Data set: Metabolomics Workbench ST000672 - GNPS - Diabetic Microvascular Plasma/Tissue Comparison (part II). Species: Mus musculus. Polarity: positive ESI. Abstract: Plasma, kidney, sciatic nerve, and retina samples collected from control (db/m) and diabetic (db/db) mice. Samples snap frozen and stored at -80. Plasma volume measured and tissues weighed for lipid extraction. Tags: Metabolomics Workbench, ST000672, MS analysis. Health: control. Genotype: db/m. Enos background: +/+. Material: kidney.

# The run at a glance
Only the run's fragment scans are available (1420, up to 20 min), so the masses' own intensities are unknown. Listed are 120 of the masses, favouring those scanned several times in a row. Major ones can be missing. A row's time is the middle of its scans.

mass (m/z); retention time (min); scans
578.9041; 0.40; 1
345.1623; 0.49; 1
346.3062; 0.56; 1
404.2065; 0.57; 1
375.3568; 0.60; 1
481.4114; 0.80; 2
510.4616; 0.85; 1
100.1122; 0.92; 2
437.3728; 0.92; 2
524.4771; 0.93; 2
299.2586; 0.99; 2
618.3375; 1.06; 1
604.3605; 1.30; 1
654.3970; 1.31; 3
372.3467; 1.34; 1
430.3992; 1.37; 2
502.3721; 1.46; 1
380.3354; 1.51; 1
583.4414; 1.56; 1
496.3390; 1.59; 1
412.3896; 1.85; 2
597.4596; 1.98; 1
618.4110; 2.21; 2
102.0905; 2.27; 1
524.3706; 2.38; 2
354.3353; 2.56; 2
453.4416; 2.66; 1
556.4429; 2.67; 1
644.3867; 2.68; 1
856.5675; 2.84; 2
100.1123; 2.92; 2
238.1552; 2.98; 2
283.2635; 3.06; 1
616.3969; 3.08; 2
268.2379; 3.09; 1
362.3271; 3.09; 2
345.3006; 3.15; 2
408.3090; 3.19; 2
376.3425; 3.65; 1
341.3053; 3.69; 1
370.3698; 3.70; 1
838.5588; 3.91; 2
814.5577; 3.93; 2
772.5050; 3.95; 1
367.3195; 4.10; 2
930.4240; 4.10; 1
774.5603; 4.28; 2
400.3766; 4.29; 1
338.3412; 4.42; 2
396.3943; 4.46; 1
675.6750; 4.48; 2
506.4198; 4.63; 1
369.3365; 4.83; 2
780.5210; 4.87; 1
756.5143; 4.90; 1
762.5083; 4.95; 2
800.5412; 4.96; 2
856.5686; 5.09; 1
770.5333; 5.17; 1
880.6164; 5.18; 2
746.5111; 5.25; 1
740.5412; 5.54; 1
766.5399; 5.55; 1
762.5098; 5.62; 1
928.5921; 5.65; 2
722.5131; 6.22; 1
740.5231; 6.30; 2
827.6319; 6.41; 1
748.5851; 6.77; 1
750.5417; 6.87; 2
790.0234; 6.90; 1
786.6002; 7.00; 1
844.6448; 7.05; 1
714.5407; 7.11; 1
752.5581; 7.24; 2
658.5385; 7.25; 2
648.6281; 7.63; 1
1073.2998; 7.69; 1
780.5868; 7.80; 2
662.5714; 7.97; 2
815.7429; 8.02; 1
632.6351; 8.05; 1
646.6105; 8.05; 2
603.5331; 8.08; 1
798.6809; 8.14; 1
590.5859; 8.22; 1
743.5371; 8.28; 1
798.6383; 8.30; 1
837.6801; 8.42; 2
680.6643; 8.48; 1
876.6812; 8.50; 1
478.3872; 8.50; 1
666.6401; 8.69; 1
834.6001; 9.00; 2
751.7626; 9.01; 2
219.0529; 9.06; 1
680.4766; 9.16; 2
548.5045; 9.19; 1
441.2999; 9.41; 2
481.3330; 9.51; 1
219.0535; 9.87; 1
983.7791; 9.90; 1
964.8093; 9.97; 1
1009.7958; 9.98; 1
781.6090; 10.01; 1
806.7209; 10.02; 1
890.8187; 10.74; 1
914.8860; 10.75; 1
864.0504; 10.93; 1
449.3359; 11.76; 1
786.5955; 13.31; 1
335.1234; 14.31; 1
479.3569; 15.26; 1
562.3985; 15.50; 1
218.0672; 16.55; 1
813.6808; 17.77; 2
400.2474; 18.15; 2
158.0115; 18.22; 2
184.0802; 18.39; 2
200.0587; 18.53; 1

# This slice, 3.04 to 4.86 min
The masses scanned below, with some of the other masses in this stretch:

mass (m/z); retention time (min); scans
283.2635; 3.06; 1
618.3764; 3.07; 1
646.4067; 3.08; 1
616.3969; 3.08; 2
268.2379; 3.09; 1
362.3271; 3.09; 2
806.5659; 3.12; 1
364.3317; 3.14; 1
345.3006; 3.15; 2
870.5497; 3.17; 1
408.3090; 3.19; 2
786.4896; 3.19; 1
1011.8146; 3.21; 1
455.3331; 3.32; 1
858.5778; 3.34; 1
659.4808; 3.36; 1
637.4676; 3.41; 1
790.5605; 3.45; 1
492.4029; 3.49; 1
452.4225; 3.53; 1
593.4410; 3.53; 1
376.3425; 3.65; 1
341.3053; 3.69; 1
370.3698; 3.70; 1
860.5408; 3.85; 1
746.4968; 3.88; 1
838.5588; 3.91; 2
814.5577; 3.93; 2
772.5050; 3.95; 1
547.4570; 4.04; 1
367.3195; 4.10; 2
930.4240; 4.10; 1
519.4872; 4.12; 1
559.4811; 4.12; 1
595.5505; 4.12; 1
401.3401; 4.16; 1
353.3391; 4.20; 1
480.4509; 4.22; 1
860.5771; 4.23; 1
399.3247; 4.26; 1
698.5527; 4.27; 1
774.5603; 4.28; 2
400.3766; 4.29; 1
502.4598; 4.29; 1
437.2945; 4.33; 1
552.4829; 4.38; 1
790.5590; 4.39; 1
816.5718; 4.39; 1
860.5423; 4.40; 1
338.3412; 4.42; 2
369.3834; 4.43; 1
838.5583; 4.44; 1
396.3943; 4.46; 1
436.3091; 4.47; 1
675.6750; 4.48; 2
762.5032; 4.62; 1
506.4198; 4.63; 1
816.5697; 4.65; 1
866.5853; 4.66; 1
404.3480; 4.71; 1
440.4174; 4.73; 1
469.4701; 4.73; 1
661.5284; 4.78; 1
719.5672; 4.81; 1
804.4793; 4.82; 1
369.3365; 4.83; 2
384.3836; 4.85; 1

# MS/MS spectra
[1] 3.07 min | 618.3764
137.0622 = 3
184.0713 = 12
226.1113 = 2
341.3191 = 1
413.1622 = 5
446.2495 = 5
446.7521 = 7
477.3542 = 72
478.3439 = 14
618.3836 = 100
Tentative composition C31H57NO9P+. (p = 0.81).
Peak formulas, by exact mass:
m/z 618.3836 C31H57NO9P+ (precursor)
m/z 478.3439 C28H49NO3P+
m/z 477.3542 C29H50O3P+
m/z 446.2495 C18H41NO9P+

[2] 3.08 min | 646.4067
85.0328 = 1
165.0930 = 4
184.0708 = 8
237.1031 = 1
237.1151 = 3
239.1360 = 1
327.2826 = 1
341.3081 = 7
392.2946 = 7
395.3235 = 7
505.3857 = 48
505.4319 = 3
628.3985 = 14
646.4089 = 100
Tentative composition C33H61NO9P+. This scan alone may not settle the call. (p = 0.75).
Peak formulas, by exact mass:
m/z 646.4089 C33H61NO9P+ (precursor)
m/z 628.3985 C33H59NO8P+ loss of H2O
m/z 505.3857 C31H54O3P+
m/z 392.2946 C20H43NO4P+

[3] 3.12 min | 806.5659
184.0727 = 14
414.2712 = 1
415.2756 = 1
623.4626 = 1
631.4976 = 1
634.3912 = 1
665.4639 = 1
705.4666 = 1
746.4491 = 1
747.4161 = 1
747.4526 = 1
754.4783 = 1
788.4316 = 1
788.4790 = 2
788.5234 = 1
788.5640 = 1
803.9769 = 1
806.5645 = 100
Level 3: PC 38:6 | C46H80NO8P | [M+H]+.
Peak formulas, by exact mass:
m/z 806.5645 C46H81NO8P+ (precursor)
m/z 788.5640 C46H79NO7P+ loss of H2O
m/z 623.4626 C33H68O8P+

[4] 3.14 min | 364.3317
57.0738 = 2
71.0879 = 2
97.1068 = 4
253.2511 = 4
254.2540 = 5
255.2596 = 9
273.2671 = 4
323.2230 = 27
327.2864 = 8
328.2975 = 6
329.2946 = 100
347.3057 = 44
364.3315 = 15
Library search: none. Ranked ion formulas (unconfirmed): C22H42N3O+ 0.95. Top candidate: [M+H]+ of C22H41N3O. If C22H42N3O+: assigned ions: 347.3057 C22H39N2O+, 329.2946 C22H37N2+. Mass differences fit NH3 to 347.3057, H2O + NH3 to 329.2946.

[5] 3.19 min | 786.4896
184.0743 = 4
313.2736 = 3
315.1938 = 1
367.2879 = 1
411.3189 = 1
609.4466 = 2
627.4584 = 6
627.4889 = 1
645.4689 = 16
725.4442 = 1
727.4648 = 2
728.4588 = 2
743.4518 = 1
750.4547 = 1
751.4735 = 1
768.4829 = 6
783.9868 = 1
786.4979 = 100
Tentative composition C41H73NO11P+. (p = 0.61).
Peak formulas, by exact mass:
m/z 786.4979 C41H73NO11P+ (precursor)
m/z 768.4829 C41H71NO10P+ loss of H2O
m/z 743.4518 C39H68O11P+ loss of C2H5N
m/z 725.4442 C39H66O10P+ loss of C2H7NO
m/z 315.1938 C13H32O6P+
m/z 313.2736 C19H37O3+

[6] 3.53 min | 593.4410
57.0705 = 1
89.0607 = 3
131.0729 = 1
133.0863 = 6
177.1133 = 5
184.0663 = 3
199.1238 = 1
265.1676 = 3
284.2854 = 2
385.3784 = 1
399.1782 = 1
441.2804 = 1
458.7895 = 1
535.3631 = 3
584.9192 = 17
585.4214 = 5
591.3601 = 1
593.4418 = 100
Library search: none. Formula: undetermined. Small ions: 89.0607 C4H9O2+, 57.0705 C4H9+.

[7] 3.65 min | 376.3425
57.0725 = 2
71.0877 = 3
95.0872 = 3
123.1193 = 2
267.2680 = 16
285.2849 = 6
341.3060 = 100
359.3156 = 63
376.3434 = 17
Ion C21H46NO4+, likely [M+NH4]+ of C21H42O4; structure open. (p = 1.00). Likely class: Glycerolipids.
Peak formulas, by exact mass:
m/z 376.3434 C21H46NO4+ (precursor)
m/z 359.3156 C21H43O4+ loss of NH3
m/z 341.3060 C21H41O3+ loss of H2O + NH3
m/z 267.2680 C18H35O+

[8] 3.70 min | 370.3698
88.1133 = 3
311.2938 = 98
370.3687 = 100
Composition C23H48NO2+; not identified further. (p = 1.00).
Peak formulas, by exact mass:
m/z 370.3687 C23H48NO2+ (precursor)
m/z 311.2938 C20H39O2+ loss of C3H9N

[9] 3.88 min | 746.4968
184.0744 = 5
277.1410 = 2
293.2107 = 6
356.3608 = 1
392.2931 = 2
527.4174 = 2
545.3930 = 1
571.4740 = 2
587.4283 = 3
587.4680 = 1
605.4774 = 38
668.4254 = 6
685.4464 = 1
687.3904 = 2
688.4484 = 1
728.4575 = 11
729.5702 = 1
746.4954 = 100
Tentative composition C39H73NO10P+. (p = 0.76).
Peak formulas, by exact mass:
m/z 746.4954 C39H73NO10P+ (precursor)
m/z 605.4774 C37H65O6+
m/z 571.4740 C37H63O4+
m/z 293.2107 C18H29O3+

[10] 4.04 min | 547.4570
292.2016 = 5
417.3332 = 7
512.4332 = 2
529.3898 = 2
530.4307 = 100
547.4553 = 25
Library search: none. Ranked ion formulas (unconfirmed): C32H59N4O3+ 0.78. If C32H59N4O3+: fragments: 530.4307 C32H56N3O3+, 292.2016 C16H26N3O2+. Mass differences fit NH3 to 530.4307.

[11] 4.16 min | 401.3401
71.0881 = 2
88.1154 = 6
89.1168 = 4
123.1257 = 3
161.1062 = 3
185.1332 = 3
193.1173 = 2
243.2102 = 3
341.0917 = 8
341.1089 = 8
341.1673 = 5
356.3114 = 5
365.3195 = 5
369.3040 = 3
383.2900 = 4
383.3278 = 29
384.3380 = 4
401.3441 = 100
Ion C27H45O2+, likely [M+H]+ of C27H44O2; structure open.

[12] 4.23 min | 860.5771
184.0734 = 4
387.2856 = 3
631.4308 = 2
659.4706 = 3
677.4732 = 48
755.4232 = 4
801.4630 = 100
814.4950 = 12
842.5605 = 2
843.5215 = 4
Tentative composition C47H84NNaO9P+. This ion alone may not settle the call.

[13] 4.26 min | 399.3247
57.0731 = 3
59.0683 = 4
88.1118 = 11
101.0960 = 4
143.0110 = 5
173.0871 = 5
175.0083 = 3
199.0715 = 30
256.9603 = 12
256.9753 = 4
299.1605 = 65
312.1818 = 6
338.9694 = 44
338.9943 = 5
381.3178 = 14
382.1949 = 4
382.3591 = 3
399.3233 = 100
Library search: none. Formula: undetermined. Mass differences fit H2O to 381.3178. Small ions: 88.1118 C5H14N+.

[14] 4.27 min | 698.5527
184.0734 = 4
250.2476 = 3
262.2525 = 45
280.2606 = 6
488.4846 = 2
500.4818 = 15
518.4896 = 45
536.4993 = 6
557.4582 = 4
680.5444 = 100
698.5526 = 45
Ion C40H76NO8+, likely [M+H]+ of C40H75NO8; structure open. (p = 0.99). Likely class: Sphingolipids.
Peak formulas, by exact mass:
m/z 698.5526 C40H76NO8+ (precursor)
m/z 680.5444 C40H74NO7+ loss of H2O
m/z 518.4896 C38H62+•
m/z 262.2525 C18H32N+

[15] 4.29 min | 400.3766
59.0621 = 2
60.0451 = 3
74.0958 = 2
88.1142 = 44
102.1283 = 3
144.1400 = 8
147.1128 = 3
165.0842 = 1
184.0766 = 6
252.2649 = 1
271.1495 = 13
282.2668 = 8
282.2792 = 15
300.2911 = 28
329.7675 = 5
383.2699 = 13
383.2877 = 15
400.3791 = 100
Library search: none. Formula: undetermined. Small ions: 147.1128 C6H15N2O2+, 102.1283 C6H16N+, 74.0958 C4H12N+, 60.0451 C2H6NO+.

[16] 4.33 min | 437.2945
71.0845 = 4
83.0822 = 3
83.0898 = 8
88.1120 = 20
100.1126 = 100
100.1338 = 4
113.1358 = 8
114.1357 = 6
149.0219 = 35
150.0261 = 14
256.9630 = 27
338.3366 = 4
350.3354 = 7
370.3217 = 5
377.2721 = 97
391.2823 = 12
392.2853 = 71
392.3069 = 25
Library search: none. Formula: undetermined. Small ions: 100.1126 C6H14N+, 88.1120 C5H14N+.

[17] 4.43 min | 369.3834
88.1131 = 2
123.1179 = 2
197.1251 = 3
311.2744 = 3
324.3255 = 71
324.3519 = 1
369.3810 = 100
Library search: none. Ranked ion formulas (unconfirmed): C23H49N2O+ 0.81. Top candidate: [M+H]+ of C23H48N2O. Mass differences fit C2H7N to 324.3255.

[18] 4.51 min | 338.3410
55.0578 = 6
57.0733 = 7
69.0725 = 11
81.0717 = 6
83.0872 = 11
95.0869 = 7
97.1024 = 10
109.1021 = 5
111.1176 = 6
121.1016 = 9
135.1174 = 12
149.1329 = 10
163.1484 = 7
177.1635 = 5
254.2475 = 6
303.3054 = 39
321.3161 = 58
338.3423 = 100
Tentatively the lipid FA 22:1 amide (C22H43NO, [M+H]+). (p = 0.51).
Peak formulas, by exact mass:
m/z 338.3423 C22H44NO+ (precursor)
m/z 321.3161 C22H41O+ loss of NH3
m/z 303.3054 C22H39+ loss of H2O + NH3
m/z 254.2475 C16H32NO+ loss of C6H12
m/z 177.1635 C13H21+
m/z 163.1484 C12H19+
m/z 149.1329 C11H17+
m/z 135.1174 C10H15+
m/z 121.1016 C9H13+
m/z 111.1176 C8H15+
m/z 109.1021 C8H13+
m/z 97.1024 C7H13+
m/z 95.0869 C7H11+

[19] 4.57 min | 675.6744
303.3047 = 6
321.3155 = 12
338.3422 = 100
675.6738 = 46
Comes out with scan 18, and together they fit one molecule, C22H43NO, as [M+H]+ there and [2M+H]+ here. The ion is then C44H87N2O2+.
Peak formulas, by exact mass:
m/z 675.6738 C44H87N2O2+ (precursor)
m/z 338.3422 C22H44NO+
m/z 321.3155 C22H41O+
m/z 303.3047 C22H39+

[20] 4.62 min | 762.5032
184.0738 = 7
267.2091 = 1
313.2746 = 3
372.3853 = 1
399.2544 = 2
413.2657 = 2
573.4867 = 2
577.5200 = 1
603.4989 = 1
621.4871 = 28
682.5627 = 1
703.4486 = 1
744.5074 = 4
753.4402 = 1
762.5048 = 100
Tentative composition C43H73NO8P+. This scan alone may not settle the call.

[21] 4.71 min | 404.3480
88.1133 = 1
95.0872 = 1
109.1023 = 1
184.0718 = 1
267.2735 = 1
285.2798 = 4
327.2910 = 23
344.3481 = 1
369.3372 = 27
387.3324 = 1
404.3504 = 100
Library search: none. Ranked ion formulas (unconfirmed): C21H46N3O4+ 0.55. Top candidate: [M+H]+ of C21H45N3O4. If C21H46N3O4+: assigned product ions: 327.2910 C20H39O3+, 285.2798 C18H37O2+.

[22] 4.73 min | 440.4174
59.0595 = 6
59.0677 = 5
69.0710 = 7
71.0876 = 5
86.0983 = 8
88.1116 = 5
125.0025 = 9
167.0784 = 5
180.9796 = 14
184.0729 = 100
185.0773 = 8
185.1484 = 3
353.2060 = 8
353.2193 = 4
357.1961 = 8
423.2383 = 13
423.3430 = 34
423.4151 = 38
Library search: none. Formula: undetermined. Small ions: 69.0710 C5H9+, 59.0595 C2H7N2+.

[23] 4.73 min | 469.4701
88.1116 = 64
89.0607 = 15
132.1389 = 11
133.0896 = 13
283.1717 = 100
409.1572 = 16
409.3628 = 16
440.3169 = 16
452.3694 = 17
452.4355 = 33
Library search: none. Formula: undetermined. Small ions: 132.1389 C7H18NO+, 89.0607 C4H9O2+, 88.1116 C5H14N+.

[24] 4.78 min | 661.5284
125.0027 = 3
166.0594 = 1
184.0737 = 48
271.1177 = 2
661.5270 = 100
Level 3: SM 31:1;O2 | C36H73N2O6P | [M+H]+.

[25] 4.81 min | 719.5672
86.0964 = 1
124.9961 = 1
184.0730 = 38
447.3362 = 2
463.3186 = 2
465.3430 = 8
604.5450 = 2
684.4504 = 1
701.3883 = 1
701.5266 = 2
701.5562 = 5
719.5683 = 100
Ion C39H80N2O7P+, likely [M+H]+ of C39H79N2O7P; structure open. (p = 0.90).
Peak formulas, by exact mass:
m/z 719.5683 C39H80N2O7P+ (precursor)
m/z 701.5562 C39H78N2O6P+ loss of H2O
m/z 604.5450 C35H75NO4P+
m/z 463.3186 C24H48O6P+

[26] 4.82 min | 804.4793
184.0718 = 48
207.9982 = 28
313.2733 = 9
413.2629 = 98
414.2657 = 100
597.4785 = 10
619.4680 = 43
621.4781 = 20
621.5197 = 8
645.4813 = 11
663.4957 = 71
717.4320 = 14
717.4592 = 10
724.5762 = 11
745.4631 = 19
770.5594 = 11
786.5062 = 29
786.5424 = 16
Probably PS 36:5, C42H72NO10P, as [M+Na]+. This ion alone may not settle the call. (p = 0.71).
Peak formulas, by exact mass:
m/z 745.4631 C40H69NNaO8P+•
m/z 313.2733 C19H37O3+
m/z 207.9982 C3H8NNaO6P+

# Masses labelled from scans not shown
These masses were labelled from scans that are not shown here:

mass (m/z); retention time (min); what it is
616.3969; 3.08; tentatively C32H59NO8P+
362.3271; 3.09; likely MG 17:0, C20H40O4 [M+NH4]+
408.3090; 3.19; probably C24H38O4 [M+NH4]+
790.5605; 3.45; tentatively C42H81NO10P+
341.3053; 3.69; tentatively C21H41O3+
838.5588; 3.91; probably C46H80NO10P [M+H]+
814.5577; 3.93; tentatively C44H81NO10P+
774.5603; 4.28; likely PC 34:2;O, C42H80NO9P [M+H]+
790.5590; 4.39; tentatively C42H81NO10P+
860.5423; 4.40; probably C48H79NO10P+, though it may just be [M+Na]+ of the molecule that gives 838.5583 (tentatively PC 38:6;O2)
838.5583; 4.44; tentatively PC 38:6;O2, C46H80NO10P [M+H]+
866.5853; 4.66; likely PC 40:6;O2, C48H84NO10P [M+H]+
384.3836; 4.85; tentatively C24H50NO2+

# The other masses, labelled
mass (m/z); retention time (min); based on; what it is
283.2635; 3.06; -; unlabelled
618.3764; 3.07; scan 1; tentatively C31H57NO9P+
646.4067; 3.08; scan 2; tentatively C33H61NO9P+
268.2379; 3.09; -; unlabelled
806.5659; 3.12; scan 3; PC 38:6, C46H80NO8P [M+H]+
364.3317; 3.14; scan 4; unlabelled
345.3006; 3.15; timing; probably [M+H]+ of the molecule that gives 362.3271 (likely MG 17:0)
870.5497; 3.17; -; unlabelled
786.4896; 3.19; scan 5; tentatively C41H73NO11P+
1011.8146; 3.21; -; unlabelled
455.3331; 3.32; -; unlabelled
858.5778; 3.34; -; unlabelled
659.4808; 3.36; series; likely a PEG-type polymer or detergent, in a series with steps of C2H4O
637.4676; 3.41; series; likely a PEG-type polymer or detergent, in a series with steps of C2H4O
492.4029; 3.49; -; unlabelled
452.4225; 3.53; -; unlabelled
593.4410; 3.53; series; likely a PEG-type polymer or detergent, in a series with steps of C2H4O
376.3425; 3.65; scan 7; probably C21H42O4 [M+NH4]+
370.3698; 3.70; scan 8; C23H48NO2+
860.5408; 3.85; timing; probably [M+Na]+ of the molecule that gives 838.5588 (C46H80NO10P)
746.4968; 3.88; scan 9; tentatively C39H73NO10P+
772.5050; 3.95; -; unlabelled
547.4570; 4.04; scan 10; unlabelled
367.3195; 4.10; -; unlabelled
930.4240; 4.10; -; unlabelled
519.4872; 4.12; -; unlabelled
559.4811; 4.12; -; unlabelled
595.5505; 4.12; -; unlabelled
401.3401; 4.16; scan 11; probably C27H44O2 [M+H]+
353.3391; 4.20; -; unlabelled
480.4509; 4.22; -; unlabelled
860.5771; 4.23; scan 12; tentatively C47H84NNaO9P+
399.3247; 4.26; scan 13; unlabelled
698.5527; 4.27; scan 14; probably C40H75NO8 [M+H]+
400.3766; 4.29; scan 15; unlabelled
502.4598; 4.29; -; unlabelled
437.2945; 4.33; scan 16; unlabelled
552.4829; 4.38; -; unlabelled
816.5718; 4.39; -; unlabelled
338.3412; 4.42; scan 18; tentatively FA 22:1 amide, C22H43NO [M+H]+, usually a lab contaminant
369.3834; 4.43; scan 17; unlabelled
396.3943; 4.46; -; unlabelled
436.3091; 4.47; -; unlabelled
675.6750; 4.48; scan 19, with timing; probably [2M+H]+ of the molecule that gives 338.3412 (tentatively FA 22:1 amide), usually a lab contaminant
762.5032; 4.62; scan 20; tentatively C43H73NO8P+
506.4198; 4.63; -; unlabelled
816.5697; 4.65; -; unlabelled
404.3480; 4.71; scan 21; unlabelled
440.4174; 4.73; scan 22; unlabelled
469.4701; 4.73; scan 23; unlabelled
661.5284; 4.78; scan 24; SM 31:1;O2, C36H73N2O6P [M+H]+
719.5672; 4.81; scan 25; probably C39H79N2O7P [M+H]+
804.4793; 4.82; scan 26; likely PS 36:5, C42H72NO10P [M+Na]+
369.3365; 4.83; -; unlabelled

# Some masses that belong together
- At 3.09 min, 2 masses probably come from one molecule, likely MG 17:0 (C20H40O4): 362.3271 [M+NH4]+ and 345.3006 [M+H]+.
- At 3.91 min, 2 masses probably come from one molecule, C46H80NO10P: 838.5588 [M+H]+ and 860.5408 [M+Na]+.
- At 4.42 min, 2 masses probably come from one molecule, tentatively FA 22:1 amide (C22H43NO), usually a lab contaminant: 338.3412 [M+H]+ and 675.6750 [2M+H]+.